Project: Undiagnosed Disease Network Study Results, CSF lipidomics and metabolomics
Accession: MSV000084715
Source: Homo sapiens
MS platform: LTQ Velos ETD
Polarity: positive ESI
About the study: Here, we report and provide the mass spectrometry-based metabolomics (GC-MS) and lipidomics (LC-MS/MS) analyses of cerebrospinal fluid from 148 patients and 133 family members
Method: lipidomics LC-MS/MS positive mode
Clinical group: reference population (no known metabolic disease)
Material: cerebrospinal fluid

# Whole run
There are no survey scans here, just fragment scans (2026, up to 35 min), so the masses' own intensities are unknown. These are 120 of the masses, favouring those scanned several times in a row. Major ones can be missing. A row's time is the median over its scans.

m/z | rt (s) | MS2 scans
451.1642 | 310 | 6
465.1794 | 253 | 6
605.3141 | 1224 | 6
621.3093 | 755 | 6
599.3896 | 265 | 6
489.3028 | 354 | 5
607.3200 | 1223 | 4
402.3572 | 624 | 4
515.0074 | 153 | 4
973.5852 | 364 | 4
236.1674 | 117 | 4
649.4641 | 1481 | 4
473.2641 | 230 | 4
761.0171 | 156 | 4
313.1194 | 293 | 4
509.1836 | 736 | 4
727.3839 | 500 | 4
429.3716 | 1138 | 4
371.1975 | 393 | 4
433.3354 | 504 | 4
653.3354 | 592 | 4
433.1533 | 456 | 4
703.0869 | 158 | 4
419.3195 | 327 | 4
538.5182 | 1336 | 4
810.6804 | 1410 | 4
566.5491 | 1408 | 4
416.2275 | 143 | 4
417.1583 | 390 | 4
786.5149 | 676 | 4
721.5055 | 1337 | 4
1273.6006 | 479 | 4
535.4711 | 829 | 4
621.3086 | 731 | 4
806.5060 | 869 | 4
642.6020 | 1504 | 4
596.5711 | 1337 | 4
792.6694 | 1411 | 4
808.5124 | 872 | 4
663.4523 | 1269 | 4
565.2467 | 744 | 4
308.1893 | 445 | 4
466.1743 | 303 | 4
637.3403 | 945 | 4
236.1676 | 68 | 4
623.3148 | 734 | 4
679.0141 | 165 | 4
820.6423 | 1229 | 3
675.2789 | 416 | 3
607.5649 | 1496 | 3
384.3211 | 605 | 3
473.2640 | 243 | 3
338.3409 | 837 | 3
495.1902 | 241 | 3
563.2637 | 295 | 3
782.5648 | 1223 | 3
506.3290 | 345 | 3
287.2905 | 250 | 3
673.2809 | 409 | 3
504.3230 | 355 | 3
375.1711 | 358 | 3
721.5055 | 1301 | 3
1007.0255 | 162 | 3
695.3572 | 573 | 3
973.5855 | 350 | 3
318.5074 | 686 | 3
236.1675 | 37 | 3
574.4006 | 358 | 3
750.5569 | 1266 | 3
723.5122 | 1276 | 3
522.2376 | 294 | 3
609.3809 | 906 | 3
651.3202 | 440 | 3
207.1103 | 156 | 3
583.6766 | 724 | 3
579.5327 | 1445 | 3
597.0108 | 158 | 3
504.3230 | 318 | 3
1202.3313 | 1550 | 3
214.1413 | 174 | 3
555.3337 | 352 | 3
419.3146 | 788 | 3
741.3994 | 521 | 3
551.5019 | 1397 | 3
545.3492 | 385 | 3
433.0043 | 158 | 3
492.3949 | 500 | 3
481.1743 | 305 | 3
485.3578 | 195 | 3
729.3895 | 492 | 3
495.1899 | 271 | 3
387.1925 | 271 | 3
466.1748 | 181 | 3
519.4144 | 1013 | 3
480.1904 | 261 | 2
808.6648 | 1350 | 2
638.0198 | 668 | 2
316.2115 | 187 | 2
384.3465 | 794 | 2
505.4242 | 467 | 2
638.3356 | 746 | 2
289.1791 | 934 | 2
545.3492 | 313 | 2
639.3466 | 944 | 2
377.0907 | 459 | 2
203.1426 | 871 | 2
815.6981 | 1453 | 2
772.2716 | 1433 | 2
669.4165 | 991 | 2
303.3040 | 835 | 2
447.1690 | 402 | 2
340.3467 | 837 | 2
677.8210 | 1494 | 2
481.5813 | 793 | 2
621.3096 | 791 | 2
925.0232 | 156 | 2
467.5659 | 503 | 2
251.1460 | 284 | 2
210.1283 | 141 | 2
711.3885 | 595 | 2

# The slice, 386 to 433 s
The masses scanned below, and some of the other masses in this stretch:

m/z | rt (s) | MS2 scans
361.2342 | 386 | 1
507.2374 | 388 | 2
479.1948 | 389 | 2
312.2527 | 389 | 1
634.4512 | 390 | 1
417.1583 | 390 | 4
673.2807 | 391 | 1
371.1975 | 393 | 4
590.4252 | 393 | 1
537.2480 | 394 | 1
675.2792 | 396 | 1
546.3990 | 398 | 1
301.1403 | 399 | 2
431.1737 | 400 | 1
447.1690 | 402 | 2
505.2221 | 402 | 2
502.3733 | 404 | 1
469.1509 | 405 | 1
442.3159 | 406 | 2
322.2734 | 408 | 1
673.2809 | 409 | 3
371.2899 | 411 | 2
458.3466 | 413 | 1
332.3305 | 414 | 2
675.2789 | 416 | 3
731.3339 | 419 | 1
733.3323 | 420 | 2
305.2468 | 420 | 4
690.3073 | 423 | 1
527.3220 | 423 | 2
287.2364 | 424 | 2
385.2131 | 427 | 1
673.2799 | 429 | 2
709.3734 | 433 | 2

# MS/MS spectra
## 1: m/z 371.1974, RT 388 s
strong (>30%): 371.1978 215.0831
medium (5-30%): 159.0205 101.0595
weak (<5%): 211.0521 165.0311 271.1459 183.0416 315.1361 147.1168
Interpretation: Reads as metal adduct ion.

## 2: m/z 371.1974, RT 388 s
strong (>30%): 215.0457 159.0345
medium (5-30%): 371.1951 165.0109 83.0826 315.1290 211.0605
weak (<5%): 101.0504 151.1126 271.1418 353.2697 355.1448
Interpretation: Tentative formulas, best first: C19H32O5P+ 0.24.

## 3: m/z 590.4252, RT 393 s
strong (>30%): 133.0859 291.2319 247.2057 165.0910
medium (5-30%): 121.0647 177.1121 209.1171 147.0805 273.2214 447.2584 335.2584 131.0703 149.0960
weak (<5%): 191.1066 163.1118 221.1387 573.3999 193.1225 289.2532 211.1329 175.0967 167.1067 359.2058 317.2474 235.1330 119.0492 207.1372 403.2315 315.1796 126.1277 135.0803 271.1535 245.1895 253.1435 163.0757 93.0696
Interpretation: [M+NH4]+ of C31H56O9; a weak lead is CCCCCCCCCc1ccc(OCCOCCOCCOCCOCCOCCOCCOCCO)cc1 or something close to it. A better scan would help confirm this.
Possible structures for C31H56O9 [M+NH4]+ (probability): CCCCCCCCCc1ccc(OCCOCCOCCOCCOCCOCCOCCOCCO)cc1: 0.24 | CCCCCCC(C)(C)c1ccc(OCCOCCOCCOCCOCCOCCOCCOCCO)cc1: 0.16 | none of these: 0.60
Annotated peaks: 447.2584 = C22H39O9+ (loss of C9H21N) | 291.2319 = C19H31O2+ | 273.2214 = C19H29O+ | 247.2057 = C17H27O+ | 209.1171 = C12H17O3+ | 191.1066 = C12H15O2+ | 165.0910 = C10H13O2+ | 163.1118 = C11H15O+ | 149.0960 = C10H13O+ | 147.0805 = C10H11O+ | 131.0703 = C6H11O3+ | 121.0647 = C8H9O+

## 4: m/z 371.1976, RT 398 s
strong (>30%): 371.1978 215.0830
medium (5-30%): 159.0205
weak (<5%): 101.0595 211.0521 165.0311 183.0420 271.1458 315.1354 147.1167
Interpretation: Reads as metal adduct ion.

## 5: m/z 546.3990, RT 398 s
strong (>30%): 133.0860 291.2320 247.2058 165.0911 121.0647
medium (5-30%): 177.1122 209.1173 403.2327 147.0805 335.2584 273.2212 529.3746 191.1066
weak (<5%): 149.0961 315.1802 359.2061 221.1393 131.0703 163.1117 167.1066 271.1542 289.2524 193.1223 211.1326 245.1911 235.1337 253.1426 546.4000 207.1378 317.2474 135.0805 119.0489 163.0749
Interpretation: [M+NH4]+ of C29H52O8; a weak lead is CCCCCCCCCc1ccc(OCCOCCOCCOCCOCCOCCOCCO)cc1 or something close to it.
Possible structures for C29H52O8 [M+NH4]+ (probability): CCCCCCCCCc1ccc(OCCOCCOCCOCCOCCOCCOCCO)cc1: 0.21 | CCCCCCC(C)(C)c1ccc(OCCOCCOCCOCCOCCOCCOCCO)cc1: 0.17 | none of these: 0.62
Annotated peaks: 546.4000 = precursor | 529.3746 = C29H53O8+ (loss of NH3) | 403.2327 = C20H35O8+ (loss of C9H21N) | 359.2061 = C18H31O7+ (loss of C11H25NO) | 315.1802 = C16H27O6+ | 291.2320 = C19H31O2+ | 273.2212 = C19H29O+ | 247.2058 = C17H27O+ | 209.1173 = C12H17O3+ | 191.1066 = C12H15O2+ | 165.0911 = C10H13O2+ | 149.0961 = C10H13O+ | 147.0805 = C10H11O+ | 121.0647 = C8H9O+

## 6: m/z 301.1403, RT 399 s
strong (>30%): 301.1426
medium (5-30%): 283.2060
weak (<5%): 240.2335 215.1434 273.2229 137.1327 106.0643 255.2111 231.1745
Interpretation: Best ion formula, uncertain: C16H22NaO4+. This ion alone may not settle the call.

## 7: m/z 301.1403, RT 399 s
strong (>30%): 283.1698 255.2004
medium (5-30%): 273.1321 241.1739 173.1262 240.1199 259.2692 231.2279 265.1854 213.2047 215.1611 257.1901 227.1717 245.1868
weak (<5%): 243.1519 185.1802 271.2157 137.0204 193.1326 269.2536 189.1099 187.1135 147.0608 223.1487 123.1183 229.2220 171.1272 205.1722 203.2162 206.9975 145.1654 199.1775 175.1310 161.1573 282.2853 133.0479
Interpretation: Best ion formula, uncertain: C16H22NaO4+. This ion alone may not settle the call. Much of the strong signal is not assigned to this ion.

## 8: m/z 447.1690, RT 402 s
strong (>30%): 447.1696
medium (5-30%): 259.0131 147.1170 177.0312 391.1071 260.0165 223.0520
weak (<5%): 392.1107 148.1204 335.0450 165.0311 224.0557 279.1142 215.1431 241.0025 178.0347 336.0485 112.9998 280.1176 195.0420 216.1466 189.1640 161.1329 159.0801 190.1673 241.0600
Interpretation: Precursor loses C4H8 to 391.1071. Tentative formulas, best first: C22H28N2O6P+ 0.10.

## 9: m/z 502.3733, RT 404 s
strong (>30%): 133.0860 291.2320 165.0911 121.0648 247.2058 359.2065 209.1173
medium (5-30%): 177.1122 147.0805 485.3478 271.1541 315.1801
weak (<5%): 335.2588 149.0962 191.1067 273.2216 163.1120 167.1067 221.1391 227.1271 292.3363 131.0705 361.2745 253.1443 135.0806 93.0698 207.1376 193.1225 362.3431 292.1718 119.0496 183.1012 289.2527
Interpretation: [M+NH4]+ of C27H48O7; a weak lead is CCCCCCCCCc1ccc(OCCOCCOCCOCCOCCOCCO)cc1 or something close to it. Likely class: Benzene and substituted derivatives.
Possible structures for C27H48O7 [M+NH4]+ (probability): CCCCCCCCCc1ccc(OCCOCCOCCOCCOCCOCCO)cc1: 0.37 | CCCCCCC(C)(C)c1ccc(OCCOCCOCCOCCOCCOCCO)cc1: 0.29 | CCC(C)CCC(CC)c1ccc(OCCOCCOCCOCCOCCOCCO)cc1: 0.04 | none of these: 0.30
Annotated peaks: 485.3478 = C27H49O7+ (loss of NH3) | 359.2065 = C18H31O7+ (loss of C9H21N) | 315.1801 = C16H27O6+ (loss of C11H25NO) | 271.1541 = C14H23O5+ | 247.2058 = C17H27O+ | 209.1173 = C12H17O3+ | 191.1067 = C12H15O2+ | 165.0911 = C10H13O2+ | 149.0962 = C10H13O+ | 147.0805 = C10H11O+ | 121.0648 = C8H9O+

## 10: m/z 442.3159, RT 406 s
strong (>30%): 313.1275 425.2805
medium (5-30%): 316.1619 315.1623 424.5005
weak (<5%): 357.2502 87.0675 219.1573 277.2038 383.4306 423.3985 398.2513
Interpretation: Ion formula C24H44NO6+; adduct and structure open. A better scan would help confirm this. Much of the strong signal is not assigned to this ion.

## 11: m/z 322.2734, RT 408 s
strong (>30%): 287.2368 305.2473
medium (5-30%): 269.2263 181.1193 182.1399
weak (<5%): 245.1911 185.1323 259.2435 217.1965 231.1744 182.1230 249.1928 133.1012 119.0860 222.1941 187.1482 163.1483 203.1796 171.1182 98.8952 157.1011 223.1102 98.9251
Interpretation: Likely formula C20H32O2 ([M+NH4]+, ion C20H36NO2+).
Annotated peaks: 305.2473 = C20H33O2+ (loss of NH3) | 287.2368 = C20H31O+ (loss of H2O + NH3) | 269.2263 = C20H29+ (loss of 2 H2O + NH3)

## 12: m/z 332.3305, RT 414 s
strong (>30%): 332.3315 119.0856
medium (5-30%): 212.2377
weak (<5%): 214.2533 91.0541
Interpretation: Likely dodecyl-[(4-ethylphenyl)methyl]-dimethylazanium, CCCCCCCCCCCC[N+](C)(C)Cc1ccc(CC)cc1 or a close isomer (C23H42N, [M]+). Likely class: Benzene and substituted derivatives.
Annotated peaks: 332.3315 = precursor | 214.2533 = C14H32N+ (loss of C9H10) | 212.2377 = C14H30N+ (loss of C9H12) | 119.0856 = C9H11+

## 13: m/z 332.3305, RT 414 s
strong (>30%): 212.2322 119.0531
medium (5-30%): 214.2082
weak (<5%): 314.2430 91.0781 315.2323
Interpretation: Ion formula C23H42N+; adduct and structure open. A better scan would help confirm this. Much of the strong signal is not assigned to this ion.

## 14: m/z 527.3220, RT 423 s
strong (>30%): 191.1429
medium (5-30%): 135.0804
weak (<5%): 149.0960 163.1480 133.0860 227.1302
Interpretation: Tentative formulas, best first: C28H47O9+ 0.36.

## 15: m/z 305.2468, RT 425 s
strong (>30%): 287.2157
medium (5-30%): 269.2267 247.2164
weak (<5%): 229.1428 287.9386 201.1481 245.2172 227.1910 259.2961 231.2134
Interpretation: Ion formula C20H33O2+; adduct and structure open. A better scan would help confirm this. Much of the strong signal is not assigned to this ion.

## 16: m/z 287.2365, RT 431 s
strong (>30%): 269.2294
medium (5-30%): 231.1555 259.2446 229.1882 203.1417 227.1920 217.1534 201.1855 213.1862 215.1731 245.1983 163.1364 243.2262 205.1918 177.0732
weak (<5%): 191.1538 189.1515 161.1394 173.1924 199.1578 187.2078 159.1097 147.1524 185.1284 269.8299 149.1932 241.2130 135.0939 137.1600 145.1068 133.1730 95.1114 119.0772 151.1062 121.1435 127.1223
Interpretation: Likely formula C20H30O ([M+H]+, ion C20H31O+).

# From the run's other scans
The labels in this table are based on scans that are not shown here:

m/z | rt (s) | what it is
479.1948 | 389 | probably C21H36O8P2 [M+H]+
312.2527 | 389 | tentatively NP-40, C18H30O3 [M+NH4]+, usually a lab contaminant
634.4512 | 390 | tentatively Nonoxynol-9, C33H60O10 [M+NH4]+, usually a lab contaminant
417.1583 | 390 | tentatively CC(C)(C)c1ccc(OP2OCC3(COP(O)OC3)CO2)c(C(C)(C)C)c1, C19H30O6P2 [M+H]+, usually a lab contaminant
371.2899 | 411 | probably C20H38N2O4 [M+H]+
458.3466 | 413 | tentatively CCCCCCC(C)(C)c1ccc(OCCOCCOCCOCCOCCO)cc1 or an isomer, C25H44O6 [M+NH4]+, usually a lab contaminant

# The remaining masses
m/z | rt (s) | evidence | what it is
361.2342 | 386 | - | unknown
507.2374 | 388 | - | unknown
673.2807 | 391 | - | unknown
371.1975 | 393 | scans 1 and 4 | probably a metal adduct ion
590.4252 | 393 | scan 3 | tentatively CCCCCCCCCc1ccc(OCCOCCOCCOCCOCCOCCOCCOCCO)cc1 or an isomer, C31H56O9 [M+NH4]+, usually a lab contaminant
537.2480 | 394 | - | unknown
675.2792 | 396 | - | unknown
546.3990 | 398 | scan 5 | tentatively CCCCCCCCCc1ccc(OCCOCCOCCOCCOCCOCCOCCO)cc1 or an isomer, C29H52O8 [M+NH4]+, usually a lab contaminant
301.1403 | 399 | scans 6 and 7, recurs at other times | tentatively C16H22NaO4+ (perhaps background, or a peak's tail)
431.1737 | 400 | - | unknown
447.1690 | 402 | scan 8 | unknown
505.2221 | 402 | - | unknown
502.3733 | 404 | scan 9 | tentatively CCCCCCCCCc1ccc(OCCOCCOCCOCCOCCOCCO)cc1 or an isomer, C27H48O7 [M+NH4]+, usually a lab contaminant
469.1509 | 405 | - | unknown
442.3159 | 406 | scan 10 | probably C24H44NO6+ (the spectrum may be mixed)
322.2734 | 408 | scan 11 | probably C20H32O2 [M+NH4]+
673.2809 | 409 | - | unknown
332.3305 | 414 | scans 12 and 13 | likely dodecyl-[(4-ethylphenyl)methyl]-dimethylazanium or an isomer, C23H42N [M]+, usually a lab contaminant
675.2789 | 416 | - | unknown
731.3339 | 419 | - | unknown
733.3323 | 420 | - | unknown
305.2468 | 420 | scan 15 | probably C20H33O2+ (the spectrum may be mixed)
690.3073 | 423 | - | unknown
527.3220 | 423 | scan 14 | unknown
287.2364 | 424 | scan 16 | probably C20H30O [M+H]+
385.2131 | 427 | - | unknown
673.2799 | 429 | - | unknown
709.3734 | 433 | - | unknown